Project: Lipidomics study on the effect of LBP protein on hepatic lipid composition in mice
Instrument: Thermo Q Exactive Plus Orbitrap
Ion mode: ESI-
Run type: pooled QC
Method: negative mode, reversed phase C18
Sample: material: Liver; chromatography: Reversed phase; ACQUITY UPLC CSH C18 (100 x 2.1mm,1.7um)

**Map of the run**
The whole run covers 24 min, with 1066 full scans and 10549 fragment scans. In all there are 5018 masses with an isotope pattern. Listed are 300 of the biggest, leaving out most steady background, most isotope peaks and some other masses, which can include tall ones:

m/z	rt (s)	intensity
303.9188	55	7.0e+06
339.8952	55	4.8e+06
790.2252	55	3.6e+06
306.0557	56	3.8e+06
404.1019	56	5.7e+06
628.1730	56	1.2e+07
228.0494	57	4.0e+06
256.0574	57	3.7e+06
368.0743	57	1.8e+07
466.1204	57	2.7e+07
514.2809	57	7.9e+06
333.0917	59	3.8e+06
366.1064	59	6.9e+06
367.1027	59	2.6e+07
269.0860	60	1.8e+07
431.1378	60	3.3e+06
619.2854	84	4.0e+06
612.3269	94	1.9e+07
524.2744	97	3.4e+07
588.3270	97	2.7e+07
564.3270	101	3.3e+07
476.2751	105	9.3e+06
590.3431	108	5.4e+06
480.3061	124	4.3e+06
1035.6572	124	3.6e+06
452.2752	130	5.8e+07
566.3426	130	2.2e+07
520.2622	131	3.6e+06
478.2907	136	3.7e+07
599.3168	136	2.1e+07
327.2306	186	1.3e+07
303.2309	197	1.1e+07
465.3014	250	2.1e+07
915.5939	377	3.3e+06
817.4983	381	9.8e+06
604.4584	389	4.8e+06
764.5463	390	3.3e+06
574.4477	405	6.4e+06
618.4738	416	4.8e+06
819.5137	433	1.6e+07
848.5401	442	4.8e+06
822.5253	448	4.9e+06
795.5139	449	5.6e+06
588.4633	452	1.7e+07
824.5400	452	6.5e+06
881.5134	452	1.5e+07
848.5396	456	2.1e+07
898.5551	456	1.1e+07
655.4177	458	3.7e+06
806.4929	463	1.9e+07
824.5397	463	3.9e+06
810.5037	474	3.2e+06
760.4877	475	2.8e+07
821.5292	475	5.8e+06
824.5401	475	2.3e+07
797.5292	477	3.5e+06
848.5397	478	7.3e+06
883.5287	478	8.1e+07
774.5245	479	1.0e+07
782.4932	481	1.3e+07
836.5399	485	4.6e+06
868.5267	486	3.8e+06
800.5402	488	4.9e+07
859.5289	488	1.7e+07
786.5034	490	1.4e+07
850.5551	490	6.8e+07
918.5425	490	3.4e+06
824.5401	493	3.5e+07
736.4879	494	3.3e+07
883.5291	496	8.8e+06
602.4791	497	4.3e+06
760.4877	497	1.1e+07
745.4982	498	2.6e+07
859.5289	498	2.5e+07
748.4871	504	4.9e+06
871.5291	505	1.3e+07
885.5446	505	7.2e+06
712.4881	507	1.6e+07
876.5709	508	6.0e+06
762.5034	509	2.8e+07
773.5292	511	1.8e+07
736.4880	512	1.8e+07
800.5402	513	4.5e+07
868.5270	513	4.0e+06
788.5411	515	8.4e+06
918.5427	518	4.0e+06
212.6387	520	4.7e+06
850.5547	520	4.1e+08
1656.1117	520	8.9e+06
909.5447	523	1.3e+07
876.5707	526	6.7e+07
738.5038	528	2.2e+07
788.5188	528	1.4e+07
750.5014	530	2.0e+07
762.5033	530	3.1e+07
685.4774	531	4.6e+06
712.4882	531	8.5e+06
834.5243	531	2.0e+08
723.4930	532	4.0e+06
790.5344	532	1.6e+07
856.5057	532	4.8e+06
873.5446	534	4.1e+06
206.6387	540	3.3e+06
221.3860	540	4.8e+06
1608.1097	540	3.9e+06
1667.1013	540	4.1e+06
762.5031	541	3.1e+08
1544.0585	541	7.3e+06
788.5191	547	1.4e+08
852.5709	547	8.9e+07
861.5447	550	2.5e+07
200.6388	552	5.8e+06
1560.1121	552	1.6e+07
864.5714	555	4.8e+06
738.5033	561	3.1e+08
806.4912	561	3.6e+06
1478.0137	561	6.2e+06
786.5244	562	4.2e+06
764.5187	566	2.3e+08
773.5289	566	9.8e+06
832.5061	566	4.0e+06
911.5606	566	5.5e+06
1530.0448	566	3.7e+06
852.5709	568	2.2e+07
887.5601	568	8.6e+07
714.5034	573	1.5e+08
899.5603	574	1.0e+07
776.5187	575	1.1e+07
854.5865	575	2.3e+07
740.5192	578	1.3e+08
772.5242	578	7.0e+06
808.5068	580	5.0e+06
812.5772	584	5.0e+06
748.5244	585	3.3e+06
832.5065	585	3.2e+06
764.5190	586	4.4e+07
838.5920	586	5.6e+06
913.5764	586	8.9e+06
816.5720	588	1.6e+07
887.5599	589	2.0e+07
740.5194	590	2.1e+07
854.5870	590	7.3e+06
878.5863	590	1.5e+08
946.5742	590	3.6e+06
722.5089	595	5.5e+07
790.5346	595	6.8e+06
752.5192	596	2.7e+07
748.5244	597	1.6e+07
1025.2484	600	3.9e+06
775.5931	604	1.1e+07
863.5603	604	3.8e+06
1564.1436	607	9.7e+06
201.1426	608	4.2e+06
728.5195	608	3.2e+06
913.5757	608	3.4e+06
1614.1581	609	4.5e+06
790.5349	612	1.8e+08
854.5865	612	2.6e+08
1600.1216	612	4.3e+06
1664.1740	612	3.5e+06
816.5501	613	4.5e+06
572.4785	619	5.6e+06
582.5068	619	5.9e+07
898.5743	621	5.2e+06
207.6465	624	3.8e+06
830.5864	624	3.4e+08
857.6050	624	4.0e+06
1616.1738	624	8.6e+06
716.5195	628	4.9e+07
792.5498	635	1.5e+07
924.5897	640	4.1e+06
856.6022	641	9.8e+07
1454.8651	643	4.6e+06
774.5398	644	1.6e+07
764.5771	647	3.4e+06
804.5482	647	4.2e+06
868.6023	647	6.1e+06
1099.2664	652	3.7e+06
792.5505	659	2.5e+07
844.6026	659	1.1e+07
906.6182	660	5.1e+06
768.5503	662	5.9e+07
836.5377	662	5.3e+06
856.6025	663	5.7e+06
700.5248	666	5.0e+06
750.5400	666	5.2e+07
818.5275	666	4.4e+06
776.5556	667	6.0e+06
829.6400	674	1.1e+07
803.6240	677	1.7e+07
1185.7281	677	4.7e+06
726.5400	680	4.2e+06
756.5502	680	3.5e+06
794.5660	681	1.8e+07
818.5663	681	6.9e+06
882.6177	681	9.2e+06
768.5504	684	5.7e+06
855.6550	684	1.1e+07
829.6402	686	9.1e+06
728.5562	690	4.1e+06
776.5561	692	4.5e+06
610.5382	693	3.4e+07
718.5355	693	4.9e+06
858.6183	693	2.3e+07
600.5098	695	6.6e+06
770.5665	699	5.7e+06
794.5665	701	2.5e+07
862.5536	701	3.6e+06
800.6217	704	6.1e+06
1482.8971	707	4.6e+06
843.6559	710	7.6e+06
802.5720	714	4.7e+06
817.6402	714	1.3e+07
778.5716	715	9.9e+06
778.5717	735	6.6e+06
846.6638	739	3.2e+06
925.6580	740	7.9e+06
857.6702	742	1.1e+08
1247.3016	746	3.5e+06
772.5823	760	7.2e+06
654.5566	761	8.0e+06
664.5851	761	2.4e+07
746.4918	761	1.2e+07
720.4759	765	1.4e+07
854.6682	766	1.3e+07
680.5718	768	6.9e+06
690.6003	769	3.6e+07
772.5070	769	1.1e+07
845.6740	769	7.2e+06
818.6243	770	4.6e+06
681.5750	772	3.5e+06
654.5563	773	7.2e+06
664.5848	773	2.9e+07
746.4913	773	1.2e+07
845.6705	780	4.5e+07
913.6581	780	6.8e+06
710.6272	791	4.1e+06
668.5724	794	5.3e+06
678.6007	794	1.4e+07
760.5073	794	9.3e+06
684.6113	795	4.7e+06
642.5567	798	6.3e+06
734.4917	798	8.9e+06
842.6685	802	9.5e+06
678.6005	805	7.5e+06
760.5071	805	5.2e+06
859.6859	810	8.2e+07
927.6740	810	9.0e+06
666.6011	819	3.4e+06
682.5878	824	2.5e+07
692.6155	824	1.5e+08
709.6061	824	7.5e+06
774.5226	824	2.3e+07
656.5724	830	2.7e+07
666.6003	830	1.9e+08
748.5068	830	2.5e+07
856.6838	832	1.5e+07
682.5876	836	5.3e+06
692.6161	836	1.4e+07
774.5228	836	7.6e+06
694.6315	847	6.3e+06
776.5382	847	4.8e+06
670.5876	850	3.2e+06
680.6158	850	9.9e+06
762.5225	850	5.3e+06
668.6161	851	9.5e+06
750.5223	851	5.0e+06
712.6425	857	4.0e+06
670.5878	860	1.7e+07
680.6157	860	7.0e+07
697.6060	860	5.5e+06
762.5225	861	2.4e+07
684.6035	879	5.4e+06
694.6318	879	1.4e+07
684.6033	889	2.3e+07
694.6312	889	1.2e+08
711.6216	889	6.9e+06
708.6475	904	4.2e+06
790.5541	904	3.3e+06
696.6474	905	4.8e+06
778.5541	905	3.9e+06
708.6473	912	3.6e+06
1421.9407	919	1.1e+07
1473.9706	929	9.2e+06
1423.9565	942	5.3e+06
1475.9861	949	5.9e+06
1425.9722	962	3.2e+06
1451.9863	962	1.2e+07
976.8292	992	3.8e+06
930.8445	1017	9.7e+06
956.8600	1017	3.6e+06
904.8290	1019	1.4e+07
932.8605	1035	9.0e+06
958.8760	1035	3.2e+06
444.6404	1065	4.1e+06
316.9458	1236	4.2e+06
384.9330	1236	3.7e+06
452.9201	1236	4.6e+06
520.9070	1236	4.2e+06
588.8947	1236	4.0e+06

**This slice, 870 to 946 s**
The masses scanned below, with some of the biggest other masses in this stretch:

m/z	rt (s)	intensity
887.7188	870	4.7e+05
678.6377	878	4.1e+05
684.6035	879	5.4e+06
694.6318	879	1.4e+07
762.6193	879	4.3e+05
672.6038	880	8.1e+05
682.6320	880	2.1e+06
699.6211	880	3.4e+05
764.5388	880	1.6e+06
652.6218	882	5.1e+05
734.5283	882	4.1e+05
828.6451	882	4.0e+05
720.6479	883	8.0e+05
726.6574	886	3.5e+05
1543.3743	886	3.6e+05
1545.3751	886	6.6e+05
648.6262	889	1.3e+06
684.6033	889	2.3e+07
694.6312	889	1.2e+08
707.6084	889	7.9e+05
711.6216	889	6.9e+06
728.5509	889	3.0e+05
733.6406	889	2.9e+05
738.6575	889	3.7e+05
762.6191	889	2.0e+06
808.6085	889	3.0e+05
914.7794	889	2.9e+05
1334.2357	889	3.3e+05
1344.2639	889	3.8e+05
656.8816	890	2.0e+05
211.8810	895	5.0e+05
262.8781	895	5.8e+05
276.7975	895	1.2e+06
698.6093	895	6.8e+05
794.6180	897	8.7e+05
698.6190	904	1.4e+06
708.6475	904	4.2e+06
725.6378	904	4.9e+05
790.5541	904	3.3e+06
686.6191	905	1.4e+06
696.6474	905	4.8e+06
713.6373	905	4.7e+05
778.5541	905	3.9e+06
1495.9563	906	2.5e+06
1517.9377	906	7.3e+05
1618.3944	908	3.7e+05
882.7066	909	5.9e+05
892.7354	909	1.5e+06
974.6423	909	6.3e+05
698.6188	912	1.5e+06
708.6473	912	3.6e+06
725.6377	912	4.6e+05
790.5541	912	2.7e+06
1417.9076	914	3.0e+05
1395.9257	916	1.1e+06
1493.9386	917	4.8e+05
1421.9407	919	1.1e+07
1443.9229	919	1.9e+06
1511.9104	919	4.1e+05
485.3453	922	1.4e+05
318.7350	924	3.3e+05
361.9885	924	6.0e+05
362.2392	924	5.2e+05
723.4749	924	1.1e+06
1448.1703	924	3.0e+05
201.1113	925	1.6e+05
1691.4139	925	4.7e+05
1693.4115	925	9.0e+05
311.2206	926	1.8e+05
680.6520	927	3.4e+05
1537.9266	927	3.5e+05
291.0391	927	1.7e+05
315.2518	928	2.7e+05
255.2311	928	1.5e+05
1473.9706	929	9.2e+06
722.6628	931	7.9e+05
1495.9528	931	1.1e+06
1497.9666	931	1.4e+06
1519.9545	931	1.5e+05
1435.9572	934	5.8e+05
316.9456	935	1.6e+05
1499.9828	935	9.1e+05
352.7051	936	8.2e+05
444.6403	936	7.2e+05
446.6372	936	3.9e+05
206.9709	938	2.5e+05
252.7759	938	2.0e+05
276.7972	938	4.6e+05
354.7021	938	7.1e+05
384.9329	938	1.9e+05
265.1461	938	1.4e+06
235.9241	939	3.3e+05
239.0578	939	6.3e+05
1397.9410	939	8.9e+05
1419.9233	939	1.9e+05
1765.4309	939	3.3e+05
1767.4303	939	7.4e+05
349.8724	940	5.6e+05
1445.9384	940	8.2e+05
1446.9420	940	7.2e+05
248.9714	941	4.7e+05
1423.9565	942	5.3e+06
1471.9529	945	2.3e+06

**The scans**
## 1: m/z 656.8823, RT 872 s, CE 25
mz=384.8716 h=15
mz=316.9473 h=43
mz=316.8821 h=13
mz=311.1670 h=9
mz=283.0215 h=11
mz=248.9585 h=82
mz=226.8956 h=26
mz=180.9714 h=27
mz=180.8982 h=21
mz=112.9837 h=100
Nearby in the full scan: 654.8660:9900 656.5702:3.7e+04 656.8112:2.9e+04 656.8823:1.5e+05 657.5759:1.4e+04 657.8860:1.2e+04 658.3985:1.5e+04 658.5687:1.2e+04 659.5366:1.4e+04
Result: Reads as inorganic or metal-containing ion. (p = 0.80)

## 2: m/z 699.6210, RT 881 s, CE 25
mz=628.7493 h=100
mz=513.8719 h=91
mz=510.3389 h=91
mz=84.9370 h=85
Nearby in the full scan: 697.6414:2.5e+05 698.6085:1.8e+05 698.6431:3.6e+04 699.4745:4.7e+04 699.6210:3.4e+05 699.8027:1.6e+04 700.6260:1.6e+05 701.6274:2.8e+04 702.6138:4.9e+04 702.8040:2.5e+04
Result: Reads as inorganic or metal-containing ion. (p = 0.65)

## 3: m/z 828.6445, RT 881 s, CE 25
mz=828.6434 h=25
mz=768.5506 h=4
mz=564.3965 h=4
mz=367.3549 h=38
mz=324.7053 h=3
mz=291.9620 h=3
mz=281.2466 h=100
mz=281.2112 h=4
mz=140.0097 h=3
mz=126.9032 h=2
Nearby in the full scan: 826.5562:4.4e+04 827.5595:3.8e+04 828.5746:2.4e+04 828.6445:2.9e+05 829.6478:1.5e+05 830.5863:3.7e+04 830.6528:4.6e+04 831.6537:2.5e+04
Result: Level 3: PE 18:1_24:0 | C47H92NO8P | [M-H]-.

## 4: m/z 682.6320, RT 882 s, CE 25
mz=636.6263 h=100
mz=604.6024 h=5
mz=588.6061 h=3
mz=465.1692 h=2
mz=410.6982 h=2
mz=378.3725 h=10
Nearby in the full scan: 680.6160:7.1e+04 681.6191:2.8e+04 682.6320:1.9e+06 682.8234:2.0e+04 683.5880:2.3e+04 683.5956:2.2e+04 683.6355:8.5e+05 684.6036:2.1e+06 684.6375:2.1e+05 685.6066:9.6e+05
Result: Ion formula C42H84NO5-; adduct and structure open. (p = 1.00) Class: Sphingolipids.

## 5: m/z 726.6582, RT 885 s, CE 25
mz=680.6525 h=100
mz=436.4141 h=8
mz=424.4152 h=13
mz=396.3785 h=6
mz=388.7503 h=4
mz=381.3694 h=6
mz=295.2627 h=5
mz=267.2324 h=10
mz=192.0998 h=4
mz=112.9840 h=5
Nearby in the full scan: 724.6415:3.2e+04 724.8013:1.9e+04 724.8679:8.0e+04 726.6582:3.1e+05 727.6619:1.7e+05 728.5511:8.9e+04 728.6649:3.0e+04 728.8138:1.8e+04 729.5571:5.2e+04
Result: Ion formula C44H88NO6-; adduct and structure open. (p = 1.00)

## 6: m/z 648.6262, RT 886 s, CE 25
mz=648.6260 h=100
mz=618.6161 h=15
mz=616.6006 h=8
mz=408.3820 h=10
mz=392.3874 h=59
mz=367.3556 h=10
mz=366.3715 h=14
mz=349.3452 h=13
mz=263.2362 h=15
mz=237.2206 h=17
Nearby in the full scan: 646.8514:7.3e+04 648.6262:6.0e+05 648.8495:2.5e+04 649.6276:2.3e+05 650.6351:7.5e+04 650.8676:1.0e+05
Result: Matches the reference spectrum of Cer 42:1;O2: C42H83NO3, ion [M-H]-.

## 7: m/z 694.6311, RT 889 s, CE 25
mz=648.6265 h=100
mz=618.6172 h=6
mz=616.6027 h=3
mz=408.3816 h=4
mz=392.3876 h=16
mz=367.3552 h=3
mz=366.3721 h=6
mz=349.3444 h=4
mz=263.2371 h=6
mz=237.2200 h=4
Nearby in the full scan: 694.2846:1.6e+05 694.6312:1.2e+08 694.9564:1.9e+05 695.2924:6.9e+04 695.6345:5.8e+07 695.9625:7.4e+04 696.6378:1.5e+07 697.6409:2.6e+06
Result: Elutes with scan 6, and together they fit one molecule, C42H83NO3, as [M-H]- there and [M+HCOO]- here. The ion is then C43H84NO5-.

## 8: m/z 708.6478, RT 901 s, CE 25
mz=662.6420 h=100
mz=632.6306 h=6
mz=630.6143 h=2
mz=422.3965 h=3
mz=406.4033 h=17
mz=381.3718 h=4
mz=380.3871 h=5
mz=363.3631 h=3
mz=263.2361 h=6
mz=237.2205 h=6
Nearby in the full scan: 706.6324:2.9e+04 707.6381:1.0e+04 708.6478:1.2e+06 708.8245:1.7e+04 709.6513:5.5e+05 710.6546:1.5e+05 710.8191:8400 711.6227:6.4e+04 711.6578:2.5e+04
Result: Ion formula C44H86NO5-; adduct and structure open. (p = 1.00)

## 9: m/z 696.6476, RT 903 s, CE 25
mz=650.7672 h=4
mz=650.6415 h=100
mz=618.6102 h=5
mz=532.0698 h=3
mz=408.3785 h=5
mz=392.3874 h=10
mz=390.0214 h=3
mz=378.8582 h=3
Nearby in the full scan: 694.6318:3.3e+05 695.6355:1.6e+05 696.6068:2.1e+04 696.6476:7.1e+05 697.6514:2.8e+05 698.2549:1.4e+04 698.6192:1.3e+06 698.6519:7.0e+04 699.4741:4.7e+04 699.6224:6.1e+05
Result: Ion formula C43H86NO5-; adduct and structure open. (p = 1.00)

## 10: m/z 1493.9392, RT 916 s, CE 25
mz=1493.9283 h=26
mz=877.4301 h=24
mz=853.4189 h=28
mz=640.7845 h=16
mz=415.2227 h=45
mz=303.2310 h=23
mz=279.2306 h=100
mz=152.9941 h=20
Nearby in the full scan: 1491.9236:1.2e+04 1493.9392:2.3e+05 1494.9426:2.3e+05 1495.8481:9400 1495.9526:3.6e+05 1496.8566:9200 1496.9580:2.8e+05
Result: Best ion formula, uncertain: C83H140NaO17P2-. This ion alone may not settle the call. (p = 0.77)

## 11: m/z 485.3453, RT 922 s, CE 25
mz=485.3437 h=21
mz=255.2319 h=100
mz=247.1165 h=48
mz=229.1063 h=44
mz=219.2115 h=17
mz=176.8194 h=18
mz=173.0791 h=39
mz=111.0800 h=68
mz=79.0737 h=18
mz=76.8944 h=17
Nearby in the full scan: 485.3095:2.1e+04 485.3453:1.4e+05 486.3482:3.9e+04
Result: Ion formula C27H49O7-; adduct and structure open. (p = 0.99) Class: Glycerolipids.

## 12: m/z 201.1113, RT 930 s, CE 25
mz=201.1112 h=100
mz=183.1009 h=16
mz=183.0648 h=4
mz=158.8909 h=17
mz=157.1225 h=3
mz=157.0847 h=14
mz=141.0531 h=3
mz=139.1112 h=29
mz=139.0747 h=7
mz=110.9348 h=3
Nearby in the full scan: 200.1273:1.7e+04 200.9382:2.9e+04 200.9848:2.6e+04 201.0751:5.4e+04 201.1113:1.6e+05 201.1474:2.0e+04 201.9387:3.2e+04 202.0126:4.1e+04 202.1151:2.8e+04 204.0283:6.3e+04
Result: Best ion formula, uncertain: C10H17O4-. (p = 0.69)

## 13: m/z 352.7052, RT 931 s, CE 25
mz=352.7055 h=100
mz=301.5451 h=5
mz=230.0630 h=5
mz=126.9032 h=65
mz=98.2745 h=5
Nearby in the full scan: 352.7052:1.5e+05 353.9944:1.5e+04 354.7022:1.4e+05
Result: Reads as inorganic or metal-containing ion. A better scan would help confirm this. (p = 0.78)

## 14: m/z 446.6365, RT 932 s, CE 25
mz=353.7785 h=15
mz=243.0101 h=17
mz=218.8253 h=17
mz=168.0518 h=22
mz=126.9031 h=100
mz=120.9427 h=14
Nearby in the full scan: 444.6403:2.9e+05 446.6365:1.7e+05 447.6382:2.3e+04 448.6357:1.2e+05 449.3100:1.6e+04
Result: Reads as inorganic or metal-containing ion. (p = 0.65)

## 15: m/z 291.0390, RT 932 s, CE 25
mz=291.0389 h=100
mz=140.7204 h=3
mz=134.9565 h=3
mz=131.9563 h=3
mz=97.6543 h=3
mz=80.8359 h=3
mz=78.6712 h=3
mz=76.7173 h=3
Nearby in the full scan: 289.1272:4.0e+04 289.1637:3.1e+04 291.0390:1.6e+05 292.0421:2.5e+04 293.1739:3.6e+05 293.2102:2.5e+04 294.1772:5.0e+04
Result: Reads as inorganic or metal-containing ion. A better scan would help confirm this. (p = 0.78)

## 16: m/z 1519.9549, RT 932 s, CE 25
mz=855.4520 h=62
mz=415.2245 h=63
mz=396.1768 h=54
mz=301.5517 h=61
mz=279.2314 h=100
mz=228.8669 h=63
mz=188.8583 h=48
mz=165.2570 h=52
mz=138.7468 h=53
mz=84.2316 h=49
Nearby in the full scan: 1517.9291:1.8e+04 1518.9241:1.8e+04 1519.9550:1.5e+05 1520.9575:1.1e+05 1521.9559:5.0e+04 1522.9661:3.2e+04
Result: Best ion formula, uncertain: C87H141O17P2-. Some main peaks are unassigned, so the spectrum may be mixed.

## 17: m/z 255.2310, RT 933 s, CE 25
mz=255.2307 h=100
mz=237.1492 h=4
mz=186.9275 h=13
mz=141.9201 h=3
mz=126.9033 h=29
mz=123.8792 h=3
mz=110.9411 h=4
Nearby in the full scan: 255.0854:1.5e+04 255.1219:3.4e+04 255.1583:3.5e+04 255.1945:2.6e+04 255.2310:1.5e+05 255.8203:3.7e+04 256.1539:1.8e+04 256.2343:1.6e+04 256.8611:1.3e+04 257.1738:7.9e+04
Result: Best ion formula, uncertain: C16H31O2-. A better scan would help confirm this.

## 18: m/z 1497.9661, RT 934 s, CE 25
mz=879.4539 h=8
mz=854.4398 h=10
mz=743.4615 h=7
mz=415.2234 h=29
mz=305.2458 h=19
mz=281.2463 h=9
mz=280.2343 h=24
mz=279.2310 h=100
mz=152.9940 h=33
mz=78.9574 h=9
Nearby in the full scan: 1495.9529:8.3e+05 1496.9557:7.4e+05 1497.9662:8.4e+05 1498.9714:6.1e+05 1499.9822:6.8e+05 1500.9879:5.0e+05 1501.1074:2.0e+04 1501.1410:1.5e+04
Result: Best ion formula, uncertain: C85H141O17P2-. The selected precursor is its M+2 isotope peak. (p = 0.70)

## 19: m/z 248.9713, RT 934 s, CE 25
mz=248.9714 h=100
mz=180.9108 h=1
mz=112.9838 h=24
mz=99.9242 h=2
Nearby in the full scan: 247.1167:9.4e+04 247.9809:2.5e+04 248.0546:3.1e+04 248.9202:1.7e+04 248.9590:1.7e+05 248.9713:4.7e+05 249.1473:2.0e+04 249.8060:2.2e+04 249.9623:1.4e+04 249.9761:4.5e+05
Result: Reads as inorganic or metal-containing ion. A better scan would help confirm this. (p = 0.78)

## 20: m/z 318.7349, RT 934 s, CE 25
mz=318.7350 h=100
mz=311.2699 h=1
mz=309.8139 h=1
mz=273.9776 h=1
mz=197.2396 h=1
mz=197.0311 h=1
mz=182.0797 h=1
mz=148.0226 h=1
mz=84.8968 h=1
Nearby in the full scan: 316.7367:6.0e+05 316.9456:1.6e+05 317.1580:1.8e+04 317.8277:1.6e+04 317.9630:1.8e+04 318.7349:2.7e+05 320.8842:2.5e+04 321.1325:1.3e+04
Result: Reads as inorganic or metal-containing ion. A better scan would help confirm this. (p = 0.78)

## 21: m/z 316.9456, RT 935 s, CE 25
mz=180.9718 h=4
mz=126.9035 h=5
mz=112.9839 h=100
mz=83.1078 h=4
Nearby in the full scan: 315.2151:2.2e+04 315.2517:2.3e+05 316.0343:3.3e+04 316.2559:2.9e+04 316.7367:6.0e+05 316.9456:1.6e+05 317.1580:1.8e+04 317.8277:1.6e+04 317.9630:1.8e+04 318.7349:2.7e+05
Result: Likely salt cluster ion: C5HO6F6Na2-. (p = 0.89) The spectrum may be mixed.

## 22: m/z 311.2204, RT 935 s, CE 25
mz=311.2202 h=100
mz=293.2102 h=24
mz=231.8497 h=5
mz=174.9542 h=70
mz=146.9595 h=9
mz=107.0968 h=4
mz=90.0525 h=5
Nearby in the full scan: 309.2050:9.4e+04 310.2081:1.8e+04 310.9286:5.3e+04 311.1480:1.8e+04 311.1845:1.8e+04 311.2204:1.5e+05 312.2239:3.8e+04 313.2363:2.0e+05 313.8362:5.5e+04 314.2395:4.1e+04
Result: Best ion formula, uncertain: C18H31O4-.

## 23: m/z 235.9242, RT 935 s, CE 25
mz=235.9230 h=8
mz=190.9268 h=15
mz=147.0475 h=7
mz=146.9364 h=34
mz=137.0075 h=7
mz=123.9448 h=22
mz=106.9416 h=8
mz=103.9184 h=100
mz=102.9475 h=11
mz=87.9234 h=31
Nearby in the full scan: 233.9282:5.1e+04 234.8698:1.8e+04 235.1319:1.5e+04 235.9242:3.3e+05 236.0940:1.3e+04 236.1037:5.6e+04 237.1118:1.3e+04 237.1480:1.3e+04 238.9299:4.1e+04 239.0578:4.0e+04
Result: Reads as inorganic or metal-containing ion. (p = 0.80)

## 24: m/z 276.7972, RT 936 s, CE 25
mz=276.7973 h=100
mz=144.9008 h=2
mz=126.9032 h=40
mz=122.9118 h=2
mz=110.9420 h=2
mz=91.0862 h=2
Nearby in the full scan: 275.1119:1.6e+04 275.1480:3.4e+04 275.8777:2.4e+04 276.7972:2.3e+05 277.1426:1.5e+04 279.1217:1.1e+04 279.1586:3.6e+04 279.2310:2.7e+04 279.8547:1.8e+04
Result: Reads as inorganic or metal-containing ion. (p = 0.65)

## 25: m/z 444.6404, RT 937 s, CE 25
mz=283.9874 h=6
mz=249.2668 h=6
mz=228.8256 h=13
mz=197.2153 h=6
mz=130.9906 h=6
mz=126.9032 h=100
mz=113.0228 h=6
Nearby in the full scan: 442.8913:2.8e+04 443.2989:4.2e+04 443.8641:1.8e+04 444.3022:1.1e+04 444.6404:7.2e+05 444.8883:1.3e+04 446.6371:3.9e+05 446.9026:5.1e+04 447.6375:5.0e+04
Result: Reads as inorganic or metal-containing ion. A better scan would help confirm this. (p = 0.78)

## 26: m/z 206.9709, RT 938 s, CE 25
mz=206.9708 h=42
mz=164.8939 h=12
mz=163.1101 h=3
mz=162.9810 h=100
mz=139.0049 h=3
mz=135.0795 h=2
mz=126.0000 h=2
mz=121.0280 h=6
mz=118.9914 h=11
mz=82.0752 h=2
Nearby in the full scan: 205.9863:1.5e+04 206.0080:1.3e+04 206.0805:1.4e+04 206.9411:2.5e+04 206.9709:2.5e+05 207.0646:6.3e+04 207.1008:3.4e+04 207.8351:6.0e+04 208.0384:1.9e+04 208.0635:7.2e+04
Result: Reads as inorganic or metal-containing ion. A better scan would help confirm this. (p = 0.78)

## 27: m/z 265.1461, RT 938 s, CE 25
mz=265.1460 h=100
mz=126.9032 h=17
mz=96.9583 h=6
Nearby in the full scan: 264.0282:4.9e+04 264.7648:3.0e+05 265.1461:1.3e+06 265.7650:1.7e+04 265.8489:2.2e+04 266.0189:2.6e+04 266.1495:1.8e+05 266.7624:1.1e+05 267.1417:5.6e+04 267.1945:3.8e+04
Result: Best ion formula, uncertain: C12H25O4S-.

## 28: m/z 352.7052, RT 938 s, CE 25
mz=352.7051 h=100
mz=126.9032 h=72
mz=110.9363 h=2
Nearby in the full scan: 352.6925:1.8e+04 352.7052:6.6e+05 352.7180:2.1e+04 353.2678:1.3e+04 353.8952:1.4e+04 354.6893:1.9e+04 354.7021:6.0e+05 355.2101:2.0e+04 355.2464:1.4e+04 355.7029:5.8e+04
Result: Reads as inorganic or metal-containing ion. A better scan would help confirm this. (p = 0.78)

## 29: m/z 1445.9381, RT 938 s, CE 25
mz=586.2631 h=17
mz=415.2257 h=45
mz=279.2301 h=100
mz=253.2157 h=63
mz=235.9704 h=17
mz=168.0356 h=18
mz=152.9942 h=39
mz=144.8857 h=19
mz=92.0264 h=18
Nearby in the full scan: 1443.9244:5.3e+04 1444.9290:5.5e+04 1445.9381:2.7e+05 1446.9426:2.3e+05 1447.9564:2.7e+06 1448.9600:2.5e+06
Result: Best ion formula, uncertain: C81H139O17P2-. A better scan would help confirm this. (p = 0.70)

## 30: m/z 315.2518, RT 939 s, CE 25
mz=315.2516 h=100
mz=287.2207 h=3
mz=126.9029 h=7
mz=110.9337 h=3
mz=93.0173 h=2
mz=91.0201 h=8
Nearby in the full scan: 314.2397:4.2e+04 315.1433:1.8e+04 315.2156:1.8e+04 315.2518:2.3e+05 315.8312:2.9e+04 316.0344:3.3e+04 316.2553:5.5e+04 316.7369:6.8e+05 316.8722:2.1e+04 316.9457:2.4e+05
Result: Best ion formula, uncertain: C18H35O4-.

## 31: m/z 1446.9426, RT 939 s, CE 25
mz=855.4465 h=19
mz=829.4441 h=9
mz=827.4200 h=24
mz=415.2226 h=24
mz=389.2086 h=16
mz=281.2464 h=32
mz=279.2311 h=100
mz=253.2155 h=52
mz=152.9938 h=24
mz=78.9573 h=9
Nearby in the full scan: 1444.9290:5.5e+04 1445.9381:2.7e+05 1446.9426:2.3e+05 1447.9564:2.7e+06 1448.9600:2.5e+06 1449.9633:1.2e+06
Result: Best ion formula, uncertain: C81H139O17P2-. The selected precursor is its M+1 isotope peak. (p = 0.70)

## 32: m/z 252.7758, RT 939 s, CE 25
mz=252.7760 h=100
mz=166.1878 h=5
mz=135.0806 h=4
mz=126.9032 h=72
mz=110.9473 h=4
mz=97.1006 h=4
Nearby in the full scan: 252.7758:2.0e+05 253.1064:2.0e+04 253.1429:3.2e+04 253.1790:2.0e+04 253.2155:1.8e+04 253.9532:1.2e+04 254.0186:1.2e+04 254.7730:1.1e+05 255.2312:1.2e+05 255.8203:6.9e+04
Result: Reads as inorganic or metal-containing ion. (p = 0.65)

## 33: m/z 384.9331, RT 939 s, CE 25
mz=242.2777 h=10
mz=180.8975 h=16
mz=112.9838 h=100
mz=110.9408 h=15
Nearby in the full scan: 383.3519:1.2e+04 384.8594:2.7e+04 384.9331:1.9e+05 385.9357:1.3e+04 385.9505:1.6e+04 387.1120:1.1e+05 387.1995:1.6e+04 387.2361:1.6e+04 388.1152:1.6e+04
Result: Reads as inorganic or metal-containing ion. (p = 0.65)

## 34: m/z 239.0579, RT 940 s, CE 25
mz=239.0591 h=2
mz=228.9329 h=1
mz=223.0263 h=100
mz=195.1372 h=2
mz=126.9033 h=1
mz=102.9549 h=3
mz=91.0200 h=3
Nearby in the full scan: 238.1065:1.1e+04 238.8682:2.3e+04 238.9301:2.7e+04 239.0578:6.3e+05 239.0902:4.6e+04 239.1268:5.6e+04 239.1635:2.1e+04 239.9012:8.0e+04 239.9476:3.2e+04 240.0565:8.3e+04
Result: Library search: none. Formula candidates: C8H15O6S- 0.58; C11H12ClN2O2- 0.29. If right, neutral C8H16O6S, [M-H]-.

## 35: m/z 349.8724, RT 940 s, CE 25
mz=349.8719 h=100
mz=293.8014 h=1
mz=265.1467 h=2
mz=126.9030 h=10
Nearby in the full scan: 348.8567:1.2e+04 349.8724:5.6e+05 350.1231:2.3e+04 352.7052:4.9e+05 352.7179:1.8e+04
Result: Reads as inorganic or metal-containing ion. A better scan would help confirm this. (p = 0.78)

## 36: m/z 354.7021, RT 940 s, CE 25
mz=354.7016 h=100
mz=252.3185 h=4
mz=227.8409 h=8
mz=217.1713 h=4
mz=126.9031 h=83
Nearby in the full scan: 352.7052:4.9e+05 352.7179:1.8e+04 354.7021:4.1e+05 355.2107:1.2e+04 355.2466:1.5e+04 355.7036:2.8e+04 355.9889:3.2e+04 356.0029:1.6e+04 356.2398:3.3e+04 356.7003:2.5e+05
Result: Reads as inorganic or metal-containing ion. (p = 0.65)

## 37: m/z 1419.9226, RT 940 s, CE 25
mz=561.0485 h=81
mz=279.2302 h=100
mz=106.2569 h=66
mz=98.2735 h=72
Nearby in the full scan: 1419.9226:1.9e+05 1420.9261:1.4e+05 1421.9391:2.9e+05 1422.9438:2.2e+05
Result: Best ion formula, uncertain: C77H138NaO17P2-. This ion alone may not settle the call. Some main peaks are unassigned, so the spectrum may be mixed.

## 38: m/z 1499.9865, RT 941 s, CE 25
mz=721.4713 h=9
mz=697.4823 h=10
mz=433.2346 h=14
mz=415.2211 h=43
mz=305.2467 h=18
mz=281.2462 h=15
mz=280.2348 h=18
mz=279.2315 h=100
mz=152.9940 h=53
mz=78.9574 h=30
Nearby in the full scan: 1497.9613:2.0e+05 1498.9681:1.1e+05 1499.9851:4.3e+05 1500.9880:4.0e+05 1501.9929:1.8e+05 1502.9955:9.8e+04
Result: Best ion formula, uncertain: C85H145O17P2-. A better scan would help confirm this. (p = 0.70)

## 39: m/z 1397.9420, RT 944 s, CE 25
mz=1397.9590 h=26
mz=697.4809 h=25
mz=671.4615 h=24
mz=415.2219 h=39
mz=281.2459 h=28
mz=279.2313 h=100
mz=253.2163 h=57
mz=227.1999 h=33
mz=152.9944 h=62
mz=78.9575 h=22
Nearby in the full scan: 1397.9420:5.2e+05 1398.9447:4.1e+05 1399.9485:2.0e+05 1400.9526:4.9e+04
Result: A weak lead: CL 68:5, C77H140O17P2, [M-H]-. (p = 0.52)

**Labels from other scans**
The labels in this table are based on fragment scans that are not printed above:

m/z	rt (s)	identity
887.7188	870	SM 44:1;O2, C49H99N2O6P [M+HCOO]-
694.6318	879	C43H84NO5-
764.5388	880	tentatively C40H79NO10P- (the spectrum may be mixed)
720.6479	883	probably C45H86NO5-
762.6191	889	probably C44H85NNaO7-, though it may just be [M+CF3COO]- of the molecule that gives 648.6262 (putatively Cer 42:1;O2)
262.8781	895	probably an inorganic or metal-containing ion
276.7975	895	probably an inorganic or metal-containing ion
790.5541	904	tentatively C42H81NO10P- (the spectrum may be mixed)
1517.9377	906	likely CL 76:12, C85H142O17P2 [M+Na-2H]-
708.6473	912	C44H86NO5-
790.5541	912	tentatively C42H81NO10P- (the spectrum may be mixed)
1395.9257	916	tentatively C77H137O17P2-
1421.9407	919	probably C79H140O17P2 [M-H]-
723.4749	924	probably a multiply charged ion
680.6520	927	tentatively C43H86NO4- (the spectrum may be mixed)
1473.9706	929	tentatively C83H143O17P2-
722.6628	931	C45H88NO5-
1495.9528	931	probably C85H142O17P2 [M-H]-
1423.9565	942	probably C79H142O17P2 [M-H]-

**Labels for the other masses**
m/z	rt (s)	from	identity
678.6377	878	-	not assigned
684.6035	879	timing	probably [M+Cl]- of the molecule that gives 694.6318 (C42H83NO3)
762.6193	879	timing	probably [M+HCOO+HCOONa]- of the molecule that gives 694.6318 (C42H83NO3)
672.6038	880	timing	probably [M+Cl]- of the molecule that gives 682.6320 (C41H83NO3)
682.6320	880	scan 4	C42H84NO5-, which with 672.6038 and 699.6211 fits [M+HCOO]- of C41H83NO3
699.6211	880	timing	probably [M+NO3]- of the molecule that gives 682.6320 (C41H83NO3)
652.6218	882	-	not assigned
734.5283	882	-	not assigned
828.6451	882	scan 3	PE 18:1_24:0, C47H92NO8P [M-H]-
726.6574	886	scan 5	C44H88NO6-
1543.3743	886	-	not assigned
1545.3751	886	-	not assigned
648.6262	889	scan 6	putatively Cer 42:1;O2, C42H83NO3 [M-H]-
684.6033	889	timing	probably [M+Cl]- of the molecule that gives 648.6262 (putatively Cer 42:1;O2)
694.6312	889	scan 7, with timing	probably [M+HCOO]- of the molecule that gives 648.6262 (putatively Cer 42:1;O2)
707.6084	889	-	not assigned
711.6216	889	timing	probably [M+NO3]- of the molecule that gives 648.6262 (putatively Cer 42:1;O2)
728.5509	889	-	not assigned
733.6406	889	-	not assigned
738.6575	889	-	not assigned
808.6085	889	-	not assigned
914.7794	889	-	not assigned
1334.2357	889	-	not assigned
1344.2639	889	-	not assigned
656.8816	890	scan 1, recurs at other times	probably an inorganic or metal-containing ion (perhaps background, or a peak's tail)
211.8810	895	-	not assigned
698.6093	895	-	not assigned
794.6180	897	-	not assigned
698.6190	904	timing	probably [M+Cl]- of the molecule that gives 708.6475 (C43H85NO3)
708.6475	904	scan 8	C44H86NO5-, which with 698.6190 and 725.6378 fits [M+HCOO]- of C43H85NO3
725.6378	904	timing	probably [M+NO3]- of the molecule that gives 708.6475 (C43H85NO3)
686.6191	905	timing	probably [M+Cl]- of the molecule that gives 696.6474 (C42H85NO3)
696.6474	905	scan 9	C43H86NO5-, which with 686.6191 and 713.6373 fits [M+HCOO]- of C42H85NO3
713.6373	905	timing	probably [M+NO3]- of the molecule that gives 696.6474 (C42H85NO3)
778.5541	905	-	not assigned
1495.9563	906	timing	probably [M-H]- of the molecule that gives 1517.9377 (likely CL 76:12)
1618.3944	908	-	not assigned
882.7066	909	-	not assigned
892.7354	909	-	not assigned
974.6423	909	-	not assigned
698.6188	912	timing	probably [M+Cl]- of the molecule that gives 708.6473 (C43H85NO3)
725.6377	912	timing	probably [M+NO3]- of the molecule that gives 708.6473 (C43H85NO3)
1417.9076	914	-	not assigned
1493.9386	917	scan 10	tentatively C83H140NaO17P2-
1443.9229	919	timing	probably [M+Na-2H]- of the molecule that gives 1421.9407 (C79H140O17P2)
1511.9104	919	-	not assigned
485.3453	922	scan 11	C27H49O7-
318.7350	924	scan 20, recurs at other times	probably an inorganic or metal-containing ion (perhaps background, or a peak's tail)
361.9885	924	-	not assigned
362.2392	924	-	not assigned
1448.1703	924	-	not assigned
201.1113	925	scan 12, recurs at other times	tentatively C10H17O4- (perhaps background, or a peak's tail)
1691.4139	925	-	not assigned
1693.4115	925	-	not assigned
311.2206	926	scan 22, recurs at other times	tentatively C18H31O4- (perhaps background, or a peak's tail)
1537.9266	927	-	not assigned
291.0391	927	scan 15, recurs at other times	probably an inorganic or metal-containing ion (perhaps background, or a peak's tail)
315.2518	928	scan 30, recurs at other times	tentatively C18H35O4- (perhaps background, or a peak's tail)
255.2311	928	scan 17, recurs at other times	tentatively C16H31O2- (perhaps background, or a peak's tail)
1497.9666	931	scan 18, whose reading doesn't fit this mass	not assigned
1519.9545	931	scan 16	tentatively C87H141O17P2- (the spectrum may be mixed)
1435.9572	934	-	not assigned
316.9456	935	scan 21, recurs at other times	probably a salt cluster ion (perhaps background, or a peak's tail)
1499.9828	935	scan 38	tentatively C85H145O17P2-
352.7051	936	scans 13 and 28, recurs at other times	probably an inorganic or metal-containing ion (perhaps background, or a peak's tail)
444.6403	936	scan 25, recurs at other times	probably an inorganic or metal-containing ion (perhaps background, or a peak's tail)
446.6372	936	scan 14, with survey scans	probably an isotope peak of 444.6403
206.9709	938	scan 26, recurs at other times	probably an inorganic or metal-containing ion (perhaps background, or a peak's tail)
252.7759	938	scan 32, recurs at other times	probably an inorganic or metal-containing ion (perhaps background, or a peak's tail)
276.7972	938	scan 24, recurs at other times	probably an inorganic or metal-containing ion (perhaps background, or a peak's tail)
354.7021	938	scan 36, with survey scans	probably an isotope peak of 352.7051
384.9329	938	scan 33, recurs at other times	probably an inorganic or metal-containing ion (perhaps background, or a peak's tail)
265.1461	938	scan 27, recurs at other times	tentatively C12H25O4S- (perhaps background, or a peak's tail)
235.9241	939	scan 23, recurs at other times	probably an inorganic or metal-containing ion (perhaps background, or a peak's tail)
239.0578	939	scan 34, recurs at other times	not assigned (perhaps background, or a peak's tail)
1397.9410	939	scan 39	tentatively CL 68:5, C77H140O17P2 [M-H]-
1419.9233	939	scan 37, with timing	probably [M+Na-2H]- of the molecule that gives 1397.9410 (tentatively CL 68:5)
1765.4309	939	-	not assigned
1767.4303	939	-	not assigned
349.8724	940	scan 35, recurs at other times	probably an inorganic or metal-containing ion (perhaps background, or a peak's tail)
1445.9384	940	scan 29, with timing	tentatively C81H139O17P2-, though it may just be [M+Na-2H]- of the molecule that gives 1423.9565 (C79H142O17P2)
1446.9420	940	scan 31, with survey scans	probably an isotope peak of 1445.9384
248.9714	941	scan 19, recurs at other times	probably an inorganic or metal-containing ion (perhaps background, or a peak's tail)
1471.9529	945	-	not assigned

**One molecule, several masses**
- At 879 s, 3 masses probably come from one molecule, C42H83NO3: 694.6318 [M+HCOO]-, 684.6035 [M+Cl]- and 762.6193 [M+HCOO+HCOONa]-.
- At 880 s, 3 masses probably come from one molecule, C41H83NO3: 682.6320 [M+HCOO]-, 672.6038 [M+Cl]- and 699.6211 [M+NO3]-.
- At 889 s, 4 masses probably come from one molecule, putatively Cer 42:1;O2 (C42H83NO3): 648.6262 [M-H]-, 694.6312 [M+HCOO]-, 684.6033 [M+Cl]- and 711.6216 [M+NO3]-.
- At 904 s, 3 masses probably come from one molecule, C43H85NO3: 708.6475 [M+HCOO]-, 698.6190 [M+Cl]- and 725.6378 [M+NO3]-.
- At 905 s, 3 masses probably come from one molecule, C42H85NO3: 696.6474 [M+HCOO]-, 686.6191 [M+Cl]- and 713.6373 [M+NO3]-.
- At 906 s, 2 masses probably come from one molecule, likely CL 76:12 (C85H142O17P2): 1517.9377 [M+Na-2H]- and 1495.9563 [M-H]-.
- At 912 s, 3 masses probably come from one molecule, C43H85NO3: 708.6473 [M+HCOO]-, 698.6188 [M+Cl]- and 725.6377 [M+NO3]-.
- At 919 s, 2 masses probably come from one molecule, C79H140O17P2: 1421.9407 [M-H]- and 1443.9229 [M+Na-2H]-.
- At 939 s, 2 masses probably come from one molecule, tentatively CL 68:5 (C77H140O17P2): 1397.9410 [M-H]- and 1419.9233 [M+Na-2H]-.